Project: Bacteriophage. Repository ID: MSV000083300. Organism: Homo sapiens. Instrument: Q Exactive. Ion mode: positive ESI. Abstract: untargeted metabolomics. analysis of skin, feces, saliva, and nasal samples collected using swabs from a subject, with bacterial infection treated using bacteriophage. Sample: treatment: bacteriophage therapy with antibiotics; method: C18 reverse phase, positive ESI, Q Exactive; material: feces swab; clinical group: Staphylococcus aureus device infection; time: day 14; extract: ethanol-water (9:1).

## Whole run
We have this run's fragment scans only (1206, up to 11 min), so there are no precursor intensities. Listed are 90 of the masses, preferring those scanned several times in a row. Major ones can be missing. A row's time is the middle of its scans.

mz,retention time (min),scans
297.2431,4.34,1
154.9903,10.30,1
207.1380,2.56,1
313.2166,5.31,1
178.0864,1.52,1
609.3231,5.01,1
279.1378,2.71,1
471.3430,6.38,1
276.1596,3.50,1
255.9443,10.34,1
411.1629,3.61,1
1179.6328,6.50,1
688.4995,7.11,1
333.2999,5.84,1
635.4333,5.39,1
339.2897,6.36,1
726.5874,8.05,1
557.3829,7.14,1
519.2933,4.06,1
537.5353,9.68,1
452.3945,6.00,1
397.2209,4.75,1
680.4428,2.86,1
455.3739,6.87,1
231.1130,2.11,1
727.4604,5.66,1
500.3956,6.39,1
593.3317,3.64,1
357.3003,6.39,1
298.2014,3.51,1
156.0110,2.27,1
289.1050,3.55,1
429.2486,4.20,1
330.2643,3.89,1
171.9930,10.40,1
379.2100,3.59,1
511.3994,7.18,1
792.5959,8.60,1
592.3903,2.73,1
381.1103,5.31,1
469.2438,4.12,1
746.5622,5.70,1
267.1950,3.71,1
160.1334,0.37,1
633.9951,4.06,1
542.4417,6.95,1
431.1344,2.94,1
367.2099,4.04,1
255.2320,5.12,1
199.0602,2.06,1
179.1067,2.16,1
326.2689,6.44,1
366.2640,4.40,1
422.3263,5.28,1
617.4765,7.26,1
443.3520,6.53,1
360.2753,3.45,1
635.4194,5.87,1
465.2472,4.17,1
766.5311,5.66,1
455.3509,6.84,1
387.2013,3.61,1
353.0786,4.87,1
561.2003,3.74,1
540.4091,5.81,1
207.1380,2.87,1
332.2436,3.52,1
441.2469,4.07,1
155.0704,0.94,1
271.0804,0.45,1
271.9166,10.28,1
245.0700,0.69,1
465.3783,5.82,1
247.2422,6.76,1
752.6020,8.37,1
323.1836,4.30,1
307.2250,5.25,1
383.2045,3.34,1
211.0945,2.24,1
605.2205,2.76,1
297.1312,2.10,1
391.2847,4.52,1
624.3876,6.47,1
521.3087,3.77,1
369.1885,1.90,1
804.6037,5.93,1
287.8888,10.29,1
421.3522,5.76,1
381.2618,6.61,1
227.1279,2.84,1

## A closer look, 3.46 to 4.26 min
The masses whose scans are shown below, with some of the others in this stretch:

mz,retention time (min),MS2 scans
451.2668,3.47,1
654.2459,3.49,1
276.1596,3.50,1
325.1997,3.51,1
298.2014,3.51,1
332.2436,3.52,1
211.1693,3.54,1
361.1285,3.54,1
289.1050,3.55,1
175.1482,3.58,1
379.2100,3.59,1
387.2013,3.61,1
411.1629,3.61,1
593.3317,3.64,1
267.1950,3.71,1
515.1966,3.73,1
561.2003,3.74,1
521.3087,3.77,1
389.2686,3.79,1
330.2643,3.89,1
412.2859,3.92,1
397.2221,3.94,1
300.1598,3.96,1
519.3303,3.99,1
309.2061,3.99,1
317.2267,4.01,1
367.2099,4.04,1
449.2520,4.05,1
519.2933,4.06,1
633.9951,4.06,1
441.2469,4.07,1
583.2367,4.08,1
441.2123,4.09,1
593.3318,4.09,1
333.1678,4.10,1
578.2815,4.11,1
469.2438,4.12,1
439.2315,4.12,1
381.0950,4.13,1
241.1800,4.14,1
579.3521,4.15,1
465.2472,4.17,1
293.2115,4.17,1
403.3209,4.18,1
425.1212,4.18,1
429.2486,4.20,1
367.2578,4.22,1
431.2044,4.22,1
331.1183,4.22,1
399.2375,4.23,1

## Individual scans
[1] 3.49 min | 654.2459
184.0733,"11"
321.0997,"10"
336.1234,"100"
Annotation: Formula candidates: C39H37NNaO7+, score 0.12. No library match.

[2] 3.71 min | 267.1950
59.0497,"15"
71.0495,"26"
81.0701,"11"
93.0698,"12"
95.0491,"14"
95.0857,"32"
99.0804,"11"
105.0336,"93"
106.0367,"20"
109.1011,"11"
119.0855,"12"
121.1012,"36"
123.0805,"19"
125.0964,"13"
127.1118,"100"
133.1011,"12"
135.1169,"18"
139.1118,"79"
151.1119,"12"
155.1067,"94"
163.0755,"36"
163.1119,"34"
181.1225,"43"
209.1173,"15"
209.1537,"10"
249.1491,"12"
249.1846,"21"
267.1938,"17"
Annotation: Ion C16H27O3+, likely [M+H]+ of C16H26O3; structure open. Estimated probability 0.76.
Annotated peaks: 59.0497 = C3H7O+; 71.0495 = C4H7O+; 81.0701 = C6H9+; 93.0698 = C7H9+; 95.0491 = C6H7O+; 95.0857 = C7H11+; 99.0804 = C6H11O+; 105.0336 = C7H5O+; 109.1011 = C8H13+; 119.0855 = C9H11+; 121.1012 = C9H13+; 123.0805 = C8H11O+; 125.0964 = C8H13O+; 127.1118 = C8H15O+; 133.1011 = C10H13+; 135.1169 = C10H15+; 139.1118 = C9H15O+; 151.1119 = C10H15O+; 155.1067 = C9H15O2+; 163.1119 = C11H15O+; 181.1225 = C11H17O2+ (C5H10O lost); 209.1173 = C12H17O3+ (C4H10 lost); 209.1537 = C13H21O2+ (C3H6O lost); 249.1846 = C16H25O2+ (H2O lost); 267.1938 = C16H27O3+ (precursor)

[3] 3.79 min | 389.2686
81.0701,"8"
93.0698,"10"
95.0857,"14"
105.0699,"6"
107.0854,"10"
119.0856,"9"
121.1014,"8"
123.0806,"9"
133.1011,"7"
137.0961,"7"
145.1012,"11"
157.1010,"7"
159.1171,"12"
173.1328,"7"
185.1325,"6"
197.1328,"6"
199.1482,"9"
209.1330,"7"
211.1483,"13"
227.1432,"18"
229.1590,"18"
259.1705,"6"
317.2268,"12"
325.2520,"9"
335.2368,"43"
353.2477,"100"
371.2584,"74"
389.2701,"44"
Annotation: Ion C24H37O4+, likely [M+H-2H2O]+ of C24H40O6; structure open. Estimated probability 0.82. Likely class: Steroids and steroid derivatives.
Annotated peaks: 81.0701 = C6H9+; 93.0698 = C7H9+; 95.0857 = C7H11+; 105.0699 = C8H9+; 107.0854 = C8H11+; 119.0856 = C9H11+; 121.1014 = C9H13+; 123.0806 = C8H11O+; 133.1011 = C10H13+; 137.0961 = C9H13O+; 145.1012 = C11H13+; 157.1010 = C12H13+; 159.1171 = C12H15+; 173.1328 = C13H17+; 185.1325 = C14H17+; 197.1328 = C15H17+; 199.1482 = C15H19+; 209.1330 = C16H17+; 211.1483 = C16H19+; 227.1432 = C16H19O+; 229.1590 = C16H21O+; 259.1705 = C17H23O2+; 317.2268 = C24H29+; 325.2520 = C23H33O+ (CH2O2 + H2O lost); 335.2368 = C24H31O+ (3 H2O lost); 353.2477 = C24H33O2+ (2 H2O lost); 371.2584 = C24H35O3+ (H2O lost); 389.2701 = C24H37O4+ (precursor)
Possible structures (probability): 3beta,7alpha,12alpha-Trihydroxychol-5-en-24-oic Acid, CC(CCC(=O)O)C1CCC2C3C(O)C=C4CC(O)CCC4(C)C3CC(O)C12C as [M+H-H2O]+ (0.11); CC(CCC(=O)O)C1CCC2C3C(O)C(O)C4CC(O)CCC4(C)C3CC(O)C12C as [M+H-2H2O]+ (0.05); CC(CCC(=O)O)C1CCC2C3C(=O)C(O)C4CC(O)CCC4(C)C3CCC12C as [M+H-H2O]+ (0.04); other (0.80)

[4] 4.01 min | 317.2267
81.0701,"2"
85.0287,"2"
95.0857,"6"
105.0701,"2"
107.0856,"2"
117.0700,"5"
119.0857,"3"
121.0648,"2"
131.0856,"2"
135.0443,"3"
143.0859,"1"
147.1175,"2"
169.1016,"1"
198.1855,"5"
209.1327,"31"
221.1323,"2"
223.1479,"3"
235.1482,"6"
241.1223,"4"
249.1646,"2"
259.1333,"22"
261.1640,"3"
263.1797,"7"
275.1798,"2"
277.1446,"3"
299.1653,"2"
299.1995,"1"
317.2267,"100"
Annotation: Fragments with one fitting formula: 147.1175 C11H15+, 131.0856 C10H11+, 119.0857 C9H11+, 117.0700 C9H9+, 107.0856 C8H11+, 105.0701 C8H9+, 95.0857 C7H11+, 85.0287 C4H5O2+, 81.0701 C6H9+. No formula scored well. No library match.

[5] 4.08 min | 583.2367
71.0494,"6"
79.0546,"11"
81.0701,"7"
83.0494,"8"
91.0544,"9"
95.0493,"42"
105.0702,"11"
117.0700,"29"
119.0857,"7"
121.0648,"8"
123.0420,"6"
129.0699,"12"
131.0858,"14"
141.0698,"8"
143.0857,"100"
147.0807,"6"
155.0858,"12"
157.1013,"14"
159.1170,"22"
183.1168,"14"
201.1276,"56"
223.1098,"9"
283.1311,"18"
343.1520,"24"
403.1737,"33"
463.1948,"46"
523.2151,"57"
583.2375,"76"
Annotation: Best ion formula, uncertain: C26H40NaO13+. Estimated probability 0.74.
Annotated peaks: 71.0494 = C4H7O+; 79.0546 = C6H7+; 81.0701 = C6H9+; 83.0494 = C5H7O+; 91.0544 = C7H7+; 95.0493 = C6H7O+; 105.0702 = C8H9+; 117.0700 = C9H9+; 119.0857 = C9H11+; 121.0648 = C8H9O+; 123.0420 = C5H8NaO2+; 129.0699 = C10H9+; 131.0858 = C10H11+; 141.0698 = C11H9+; 143.0857 = C11H11+; 147.0807 = C10H11O+; 155.0858 = C12H11+; 157.1013 = C12H13+; 159.1170 = C12H15+; 183.1168 = C14H15+; 201.1276 = C14H17O+; 223.1098 = C14H16NaO+; 283.1311 = C16H20NaO3+; 343.1520 = C18H24NaO5+; 403.1737 = C20H28NaO7+; 463.1948 = C22H32NaO9+; 523.2151 = C24H36NaO11+ (C2H4O2 lost); 583.2375 = C26H40NaO13+ (precursor)

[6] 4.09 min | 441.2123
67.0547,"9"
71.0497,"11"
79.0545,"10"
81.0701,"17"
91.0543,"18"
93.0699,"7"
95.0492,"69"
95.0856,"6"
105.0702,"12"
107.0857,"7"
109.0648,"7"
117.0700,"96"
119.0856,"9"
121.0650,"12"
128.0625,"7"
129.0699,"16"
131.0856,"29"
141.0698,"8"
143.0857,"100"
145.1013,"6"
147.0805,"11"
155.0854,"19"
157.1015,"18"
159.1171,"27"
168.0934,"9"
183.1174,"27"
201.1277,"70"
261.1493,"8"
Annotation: Ion C22H33O9+, likely [M+H]+ of C22H32O9; structure open. Estimated probability 0.86.
Annotated peaks: 67.0547 = C5H7+; 71.0497 = C4H7O+; 79.0545 = C6H7+; 81.0701 = C6H9+; 91.0543 = C7H7+; 93.0699 = C7H9+; 95.0492 = C6H7O+; 95.0856 = C7H11+; 105.0702 = C8H9+; 107.0857 = C8H11+; 109.0648 = C7H9O+; 117.0700 = C9H9+; 119.0856 = C9H11+; 121.0650 = C8H9O+; 129.0699 = C10H9+; 131.0856 = C10H11+; 141.0698 = C11H9+; 143.0857 = C11H11+; 145.1013 = C11H13+; 147.0805 = C10H11O+; 155.0854 = C12H11+; 157.1015 = C12H13+; 159.1171 = C12H15+; 183.1174 = C14H15+; 201.1277 = C14H17O+; 261.1493 = C16H21O3+

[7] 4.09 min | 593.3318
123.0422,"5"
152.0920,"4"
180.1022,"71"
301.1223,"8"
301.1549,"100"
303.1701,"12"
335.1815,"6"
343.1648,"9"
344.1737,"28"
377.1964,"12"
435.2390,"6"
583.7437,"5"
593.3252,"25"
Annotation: [M+H]+ of C33H44N4O6; best candidate, uncertain: Urobilinogen, CCC1=C(C)C(Cc2[nH]c(Cc3[nH]c(CC4NC(=O)C(C)=C4CC)c(C)c3CCC(=O)O)c(CCC(=O)O)c2C)NC1=O. Estimated probability 0.61. Likely class: Tetrapyrroles and derivatives.
Annotated peaks: 152.0920 = C5H14NO4+; 180.1022 = C10H14NO2+; 301.1223 = C21H17O2+; 301.1549 = C17H21N2O3+; 303.1701 = C17H23N2O3+; 343.1648 = C19H23N2O4+; 344.1737 = C19H24N2O4+•; 435.2390 = C25H31N4O3+
Possible structures for C33H44N4O6 [M+H]+ (probability): Urobilinogen, CCC1=C(C)C(Cc2[nH]c(Cc3[nH]c(CC4NC(=O)C(C)=C4CC)c(C)c3CCC(=O)O)c(CCC(=O)O)c2C)NC1=O (0.61); CCC1=C(C)C(Cc2[nH]c(Cc3[nH]c(CC4NC(=O)C(CC)=C4C)c(C)c3CCC(=O)O)c(CCC(=O)O)c2C)NC1=O (0.04); other (0.35)

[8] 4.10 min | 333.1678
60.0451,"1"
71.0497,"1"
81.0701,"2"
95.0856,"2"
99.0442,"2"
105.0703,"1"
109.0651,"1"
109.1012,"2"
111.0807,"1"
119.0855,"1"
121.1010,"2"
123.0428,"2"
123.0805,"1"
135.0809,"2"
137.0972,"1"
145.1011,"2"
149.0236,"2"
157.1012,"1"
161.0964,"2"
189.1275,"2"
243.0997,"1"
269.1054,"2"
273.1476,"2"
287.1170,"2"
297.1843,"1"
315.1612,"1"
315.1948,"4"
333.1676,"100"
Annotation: Best ion formula, uncertain: C17H26NaO5+. Estimated probability 0.52.
Annotated peaks: 71.0497 = C4H7O+; 81.0701 = C6H9+; 95.0856 = C7H11+; 99.0442 = C5H7O2+; 105.0703 = C8H9+; 109.0651 = C7H9O+; 109.1012 = C8H13+; 111.0807 = C7H11O+; 119.0855 = C9H11+; 121.1010 = C9H13+; 123.0805 = C8H11O+; 135.0809 = C9H11O+; 137.0972 = C9H13O+; 145.1011 = C11H13+; 149.0236 = C8H5O3+; 157.1012 = C12H13+; 161.0964 = C11H13O+; 189.1275 = C13H17O+; 243.0997 = C13H16NaO3+ (C4H10O2 lost); 333.1676 = C17H26NaO5+ (precursor)

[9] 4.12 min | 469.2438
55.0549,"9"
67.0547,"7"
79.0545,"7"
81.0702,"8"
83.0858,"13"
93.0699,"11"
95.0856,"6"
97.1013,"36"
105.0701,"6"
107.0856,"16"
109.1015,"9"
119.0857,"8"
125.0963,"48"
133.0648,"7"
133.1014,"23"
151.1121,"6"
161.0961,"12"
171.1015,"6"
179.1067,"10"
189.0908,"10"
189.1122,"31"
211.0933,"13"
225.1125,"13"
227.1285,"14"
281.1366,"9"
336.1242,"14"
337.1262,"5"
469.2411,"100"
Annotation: Best ion formula, uncertain: C24H37O9+. Estimated probability 0.57.
Annotated peaks: 55.0549 = C4H7+; 67.0547 = C5H7+; 79.0545 = C6H7+; 81.0702 = C6H9+; 83.0858 = C6H11+; 93.0699 = C7H9+; 95.0856 = C7H11+; 97.1013 = C7H13+; 105.0701 = C8H9+; 107.0856 = C8H11+; 109.1015 = C8H13+; 119.0857 = C9H11+; 125.0963 = C8H13O+; 133.0648 = C9H9O+; 133.1014 = C10H13+; 151.1121 = C10H15O+; 161.0961 = C11H13O+; 171.1015 = C9H15O3+; 179.1067 = C11H15O2+; 189.0908 = C12H13O2+; 189.1122 = C9H17O4+; 225.1125 = C12H17O4+; 227.1285 = C12H19O4+; 469.2411 = C24H37O9+ (precursor)

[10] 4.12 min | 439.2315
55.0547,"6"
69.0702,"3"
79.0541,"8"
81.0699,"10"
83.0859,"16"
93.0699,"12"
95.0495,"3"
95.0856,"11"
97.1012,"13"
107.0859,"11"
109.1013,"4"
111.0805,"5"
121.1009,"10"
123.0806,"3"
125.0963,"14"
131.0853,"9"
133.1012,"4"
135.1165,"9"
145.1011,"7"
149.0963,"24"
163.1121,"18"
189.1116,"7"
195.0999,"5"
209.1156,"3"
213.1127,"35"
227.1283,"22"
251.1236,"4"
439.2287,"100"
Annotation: Fragments with one fitting formula: 163.1121 C11H15O+, 149.0963 C10H13O+, 145.1011 C11H13+, 135.1165 C10H15+, 133.1012 C10H13+, 131.0853 C10H11+, 125.0963 C8H13O+, 123.0806 C8H11O+, 121.1009 C9H13+, 111.0805 C7H11O+, 109.1013 C8H13+, 107.0859 C8H11+, 97.1012 C7H13+, 95.0856 C7H11+, 95.0495 C6H7O+, 93.0699 C7H9+, 83.0859 C6H11+, 81.0699 C6H9+, 79.0541 C6H7+, 69.0702 C5H9+, 55.0547 C4H7+. Formula candidates: C23H35O8+, score 0.20. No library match.

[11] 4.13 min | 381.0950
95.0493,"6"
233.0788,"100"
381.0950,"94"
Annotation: Best ion formula, uncertain: C19H18NaO7+. A better scan would help confirm this. Estimated probability 0.73.
Annotated peaks: 95.0493 = C6H7O+; 233.0788 = C11H14NaO4+; 381.0950 = C19H18NaO7+ (precursor)

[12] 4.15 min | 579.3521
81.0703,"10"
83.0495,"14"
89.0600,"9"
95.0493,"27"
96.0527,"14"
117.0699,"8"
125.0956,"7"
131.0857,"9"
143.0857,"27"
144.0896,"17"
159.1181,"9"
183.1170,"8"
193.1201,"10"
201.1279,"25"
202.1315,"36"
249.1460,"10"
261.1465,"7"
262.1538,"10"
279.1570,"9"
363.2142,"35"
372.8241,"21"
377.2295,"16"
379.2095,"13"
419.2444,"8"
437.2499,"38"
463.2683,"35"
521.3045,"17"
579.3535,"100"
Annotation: Best ion formula, uncertain: C30H52NaO9+. Estimated probability 0.56.
Annotated peaks: 81.0703 = C6H9+; 83.0495 = C5H7O+; 89.0600 = C4H9O2+; 95.0493 = C6H7O+; 117.0699 = C9H9+; 125.0956 = C8H13O+; 131.0857 = C10H11+; 143.0857 = C11H11+; 183.1170 = C14H15+; 193.1201 = C10H18NaO2+; 201.1279 = C14H17O+; 249.1460 = C13H22NaO3+; 261.1465 = C14H22NaO3+; 279.1570 = C14H24NaO4+; 363.2142 = C19H32NaO5+; 377.2295 = C20H34NaO5+; 379.2095 = C19H32NaO6+; 437.2499 = C22H38NaO7+; 463.2683 = C24H40NaO7+; 579.3535 = C30H52NaO9+ (precursor)
Possible structures for C30H52O9 [M+Na]+ (probability): CC(C)(C=CCC(C)(O)C1CCC(C)(C2CCC(C3(C)CCC(C(C)(O)CC=CC(C)(C)OO)O3)O2)O1)OO (0.19); other (0.81)

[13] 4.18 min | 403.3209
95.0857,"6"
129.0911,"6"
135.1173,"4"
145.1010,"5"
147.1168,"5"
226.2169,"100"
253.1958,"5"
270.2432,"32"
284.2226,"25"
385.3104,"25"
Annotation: Composition C26H43O3+; not identified further. Some main peaks are unassigned, so the spectrum may be mixed.

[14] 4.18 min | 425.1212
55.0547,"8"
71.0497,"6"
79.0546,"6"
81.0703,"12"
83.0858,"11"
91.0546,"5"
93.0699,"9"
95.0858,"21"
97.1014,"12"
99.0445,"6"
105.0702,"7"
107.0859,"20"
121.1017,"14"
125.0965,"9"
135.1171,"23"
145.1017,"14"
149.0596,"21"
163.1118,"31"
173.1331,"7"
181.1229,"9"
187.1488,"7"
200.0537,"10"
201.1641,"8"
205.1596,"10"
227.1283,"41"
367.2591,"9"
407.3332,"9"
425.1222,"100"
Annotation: Formula candidates: C16H26O11P+, score 0.64; C21H22NaO8+, score 0.27. Under C16H26O11P+: peaks explained: 227.1283 C12H19O4+, 205.1596 C14H21O+, 201.1641 C15H21+, 187.1488 C14H19+, 181.1229 C11H17O2+, 173.1331 C13H17+, 163.1118 C11H15O+, 149.0596 C9H9O2+, 145.1017 C11H13+, 135.1171 C10H15+, 125.0965 C8H13O+, 121.1017 C9H13+, 107.0859 C8H11+, 105.0702 C8H9+, 99.0445 C5H7O2+, 97.1014 C7H13+, 95.0858 C7H11+, 93.0699 C7H9+, 91.0546 C7H7+, 83.0858 C6H11+, 81.0703 C6H9+, 79.0546 C6H7+, 71.0497 C4H7O+, 55.0547 C4H7+. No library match.

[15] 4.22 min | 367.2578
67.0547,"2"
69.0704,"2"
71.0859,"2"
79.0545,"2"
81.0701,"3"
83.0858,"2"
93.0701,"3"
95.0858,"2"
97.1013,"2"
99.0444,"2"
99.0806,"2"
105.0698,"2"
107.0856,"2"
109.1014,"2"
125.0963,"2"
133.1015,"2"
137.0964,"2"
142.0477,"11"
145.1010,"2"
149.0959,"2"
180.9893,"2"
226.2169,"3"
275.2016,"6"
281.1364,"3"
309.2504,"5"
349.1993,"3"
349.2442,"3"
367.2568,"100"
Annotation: [M+Na]+ of C18H36N2O4; a weak lead is CCCCCCCCCCCC(=O)NCCN(CCO)CC(=O)O or something close to it. Estimated probability 0.56.
Annotated peaks: 67.0547 = C5H7+; 69.0704 = C5H9+; 71.0859 = C5H11+; 79.0545 = C6H7+; 81.0701 = C6H9+; 83.0858 = C6H11+; 93.0701 = C7H9+; 95.0858 = C7H11+; 97.1013 = C7H13+; 99.0444 = C5H7O2+; 99.0806 = C6H11O+; 105.0698 = C8H9+; 107.0856 = C8H11+; 109.1014 = C8H13+; 125.0963 = C8H13O+; 133.1015 = C10H13+; 137.0964 = C9H13O+; 142.0477 = C4H9NNaO3+; 145.1010 = C11H13+; 149.0959 = C10H13O+; 226.2169 = C14H28NO+; 275.2016 = C18H27O2+; 367.2568 = C18H36N2NaO4+ (precursor)

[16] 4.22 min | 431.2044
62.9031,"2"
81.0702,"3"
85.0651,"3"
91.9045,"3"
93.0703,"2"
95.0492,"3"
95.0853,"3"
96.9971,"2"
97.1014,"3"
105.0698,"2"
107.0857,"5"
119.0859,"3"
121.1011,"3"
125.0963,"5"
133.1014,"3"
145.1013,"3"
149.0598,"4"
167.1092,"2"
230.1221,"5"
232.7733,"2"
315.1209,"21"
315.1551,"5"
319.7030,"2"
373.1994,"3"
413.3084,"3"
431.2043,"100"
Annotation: Best ion formula, uncertain: C22H32NaO7+. A better scan would help confirm this. Estimated probability 0.86.
Annotated peaks: 81.0702 = C6H9+; 85.0651 = C5H9O+; 93.0703 = C7H9+; 95.0492 = C6H7O+; 95.0853 = C7H11+; 97.1014 = C7H13+; 105.0698 = C8H9+; 107.0857 = C8H11+; 119.0859 = C9H11+; 121.1011 = C9H13+; 125.0963 = C8H13O+; 133.1014 = C10H13+; 145.1013 = C11H13+; 149.0598 = C9H9O2+; 315.1209 = C16H20NaO5+; 373.1994 = C20H30NaO5+ (C2H2O2 lost); 431.2043 = C22H32NaO7+ (precursor)

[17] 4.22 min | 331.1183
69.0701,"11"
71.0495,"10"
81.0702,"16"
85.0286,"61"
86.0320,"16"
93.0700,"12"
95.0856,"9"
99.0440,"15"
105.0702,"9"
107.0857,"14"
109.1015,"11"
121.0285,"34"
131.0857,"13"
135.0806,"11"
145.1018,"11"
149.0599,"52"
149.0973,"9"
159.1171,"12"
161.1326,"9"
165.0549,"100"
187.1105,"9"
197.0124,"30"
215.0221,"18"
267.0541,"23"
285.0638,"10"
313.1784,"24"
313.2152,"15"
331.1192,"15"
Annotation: Best ion formula, uncertain: C18H19O6+. A better scan would help confirm this. Estimated probability 0.79.
Annotated peaks: 69.0701 = C5H9+; 71.0495 = C4H7O+; 81.0702 = C6H9+; 85.0286 = C4H5O2+; 93.0700 = C7H9+; 95.0856 = C7H11+; 99.0440 = C5H7O2+; 105.0702 = C8H9+; 107.0857 = C8H11+; 109.1015 = C8H13+; 121.0285 = C7H5O2+; 131.0857 = C10H11+; 135.0806 = C9H11O+; 145.1018 = C11H13+; 149.0599 = C9H9O2+; 159.1171 = C12H15+; 165.0549 = C9H9O3+; 331.1192 = C18H19O6+ (precursor)

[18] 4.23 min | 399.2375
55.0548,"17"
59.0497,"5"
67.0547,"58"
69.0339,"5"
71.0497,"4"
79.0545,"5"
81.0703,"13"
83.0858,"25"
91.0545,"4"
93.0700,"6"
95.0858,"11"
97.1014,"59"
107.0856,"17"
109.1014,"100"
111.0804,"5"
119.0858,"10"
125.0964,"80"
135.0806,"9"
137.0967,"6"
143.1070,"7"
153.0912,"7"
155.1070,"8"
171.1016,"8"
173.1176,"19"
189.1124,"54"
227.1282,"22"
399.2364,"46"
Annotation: Ion C21H35O7+, likely [M+H]+ of C21H34O7; structure open. Estimated probability 0.72.
Annotated peaks: 55.0548 = C4H7+; 59.0497 = C3H7O+; 67.0547 = C5H7+; 69.0339 = C4H5O+; 71.0497 = C4H7O+; 79.0545 = C6H7+; 81.0703 = C6H9+; 83.0858 = C6H11+; 91.0545 = C7H7+; 93.0700 = C7H9+; 95.0858 = C7H11+; 97.1014 = C7H13+; 107.0856 = C8H11+; 109.1014 = C8H13+; 111.0804 = C7H11O+; 119.0858 = C9H11+; 125.0964 = C8H13O+; 135.0806 = C9H11O+; 137.0967 = C9H13O+; 143.1070 = C8H15O2+; 153.0912 = C9H13O2+; 155.1070 = C9H15O2+; 171.1016 = C9H15O3+; 173.1176 = C9H17O3+; 189.1124 = C9H17O4+; 227.1282 = C12H19O4+; 399.2364 = C21H35O7+ (precursor)

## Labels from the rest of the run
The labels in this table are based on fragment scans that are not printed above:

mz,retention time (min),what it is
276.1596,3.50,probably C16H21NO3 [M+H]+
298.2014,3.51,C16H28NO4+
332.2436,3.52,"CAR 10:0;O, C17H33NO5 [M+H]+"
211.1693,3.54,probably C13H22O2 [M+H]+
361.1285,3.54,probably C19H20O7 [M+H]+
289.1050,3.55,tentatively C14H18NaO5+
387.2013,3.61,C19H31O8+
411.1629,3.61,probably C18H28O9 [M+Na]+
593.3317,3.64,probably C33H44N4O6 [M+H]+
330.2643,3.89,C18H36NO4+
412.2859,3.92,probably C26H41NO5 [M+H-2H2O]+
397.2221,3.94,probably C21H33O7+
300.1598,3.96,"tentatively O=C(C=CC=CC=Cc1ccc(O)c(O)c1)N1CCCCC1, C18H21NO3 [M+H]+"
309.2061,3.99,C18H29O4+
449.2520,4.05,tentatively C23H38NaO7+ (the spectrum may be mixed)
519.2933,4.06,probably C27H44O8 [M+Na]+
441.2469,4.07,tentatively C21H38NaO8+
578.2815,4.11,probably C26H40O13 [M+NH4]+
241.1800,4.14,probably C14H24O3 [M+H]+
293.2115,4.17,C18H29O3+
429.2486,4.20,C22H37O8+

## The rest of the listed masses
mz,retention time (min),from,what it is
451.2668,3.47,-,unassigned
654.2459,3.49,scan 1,unassigned
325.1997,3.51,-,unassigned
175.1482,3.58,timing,probably [M+H-2H2O]+ of the molecule that gives 211.1693 (C13H22O2)
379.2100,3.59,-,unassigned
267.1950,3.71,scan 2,probably C16H26O3 [M+H]+
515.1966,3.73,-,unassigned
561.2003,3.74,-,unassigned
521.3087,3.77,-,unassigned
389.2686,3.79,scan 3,probably C24H40O6 [M+H-2H2O]+
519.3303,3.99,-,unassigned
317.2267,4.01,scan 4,unassigned
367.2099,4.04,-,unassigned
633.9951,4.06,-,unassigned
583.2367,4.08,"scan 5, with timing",probably [M+Na]+ of the molecule that gives 578.2815 (C26H40O13)
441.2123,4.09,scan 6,probably C22H32O9 [M+H]+
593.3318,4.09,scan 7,"tentatively Urobilinogen, C33H44N4O6 [M+H]+"
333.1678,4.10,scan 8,tentatively C17H26NaO5+
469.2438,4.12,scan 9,tentatively C24H37O9+
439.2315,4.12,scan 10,unassigned
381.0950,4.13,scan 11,tentatively C19H18NaO7+
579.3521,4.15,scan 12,tentatively C30H52NaO9+
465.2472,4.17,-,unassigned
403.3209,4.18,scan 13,probably C26H43O3+ (the spectrum may be mixed)
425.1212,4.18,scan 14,unassigned
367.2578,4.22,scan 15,"tentatively CCCCCCCCCCCC(=O)NCCN(CCO)CC(=O)O or an isomer, C18H36N2O4 [M+Na]+, usually a lab contaminant"
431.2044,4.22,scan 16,tentatively C22H32NaO7+
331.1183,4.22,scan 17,tentatively C18H19O6+
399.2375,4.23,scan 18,probably C21H34O7 [M+H]+

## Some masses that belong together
- At 3.54 min, 2 masses probably come from one molecule, C13H22O2: 211.1693 [M+H]+ and 175.1482 [M+H-2H2O]+.
- At 4.11 min, 2 masses probably come from one molecule, C26H40O13: 578.2815 [M+NH4]+ and 583.2367 [M+Na]+.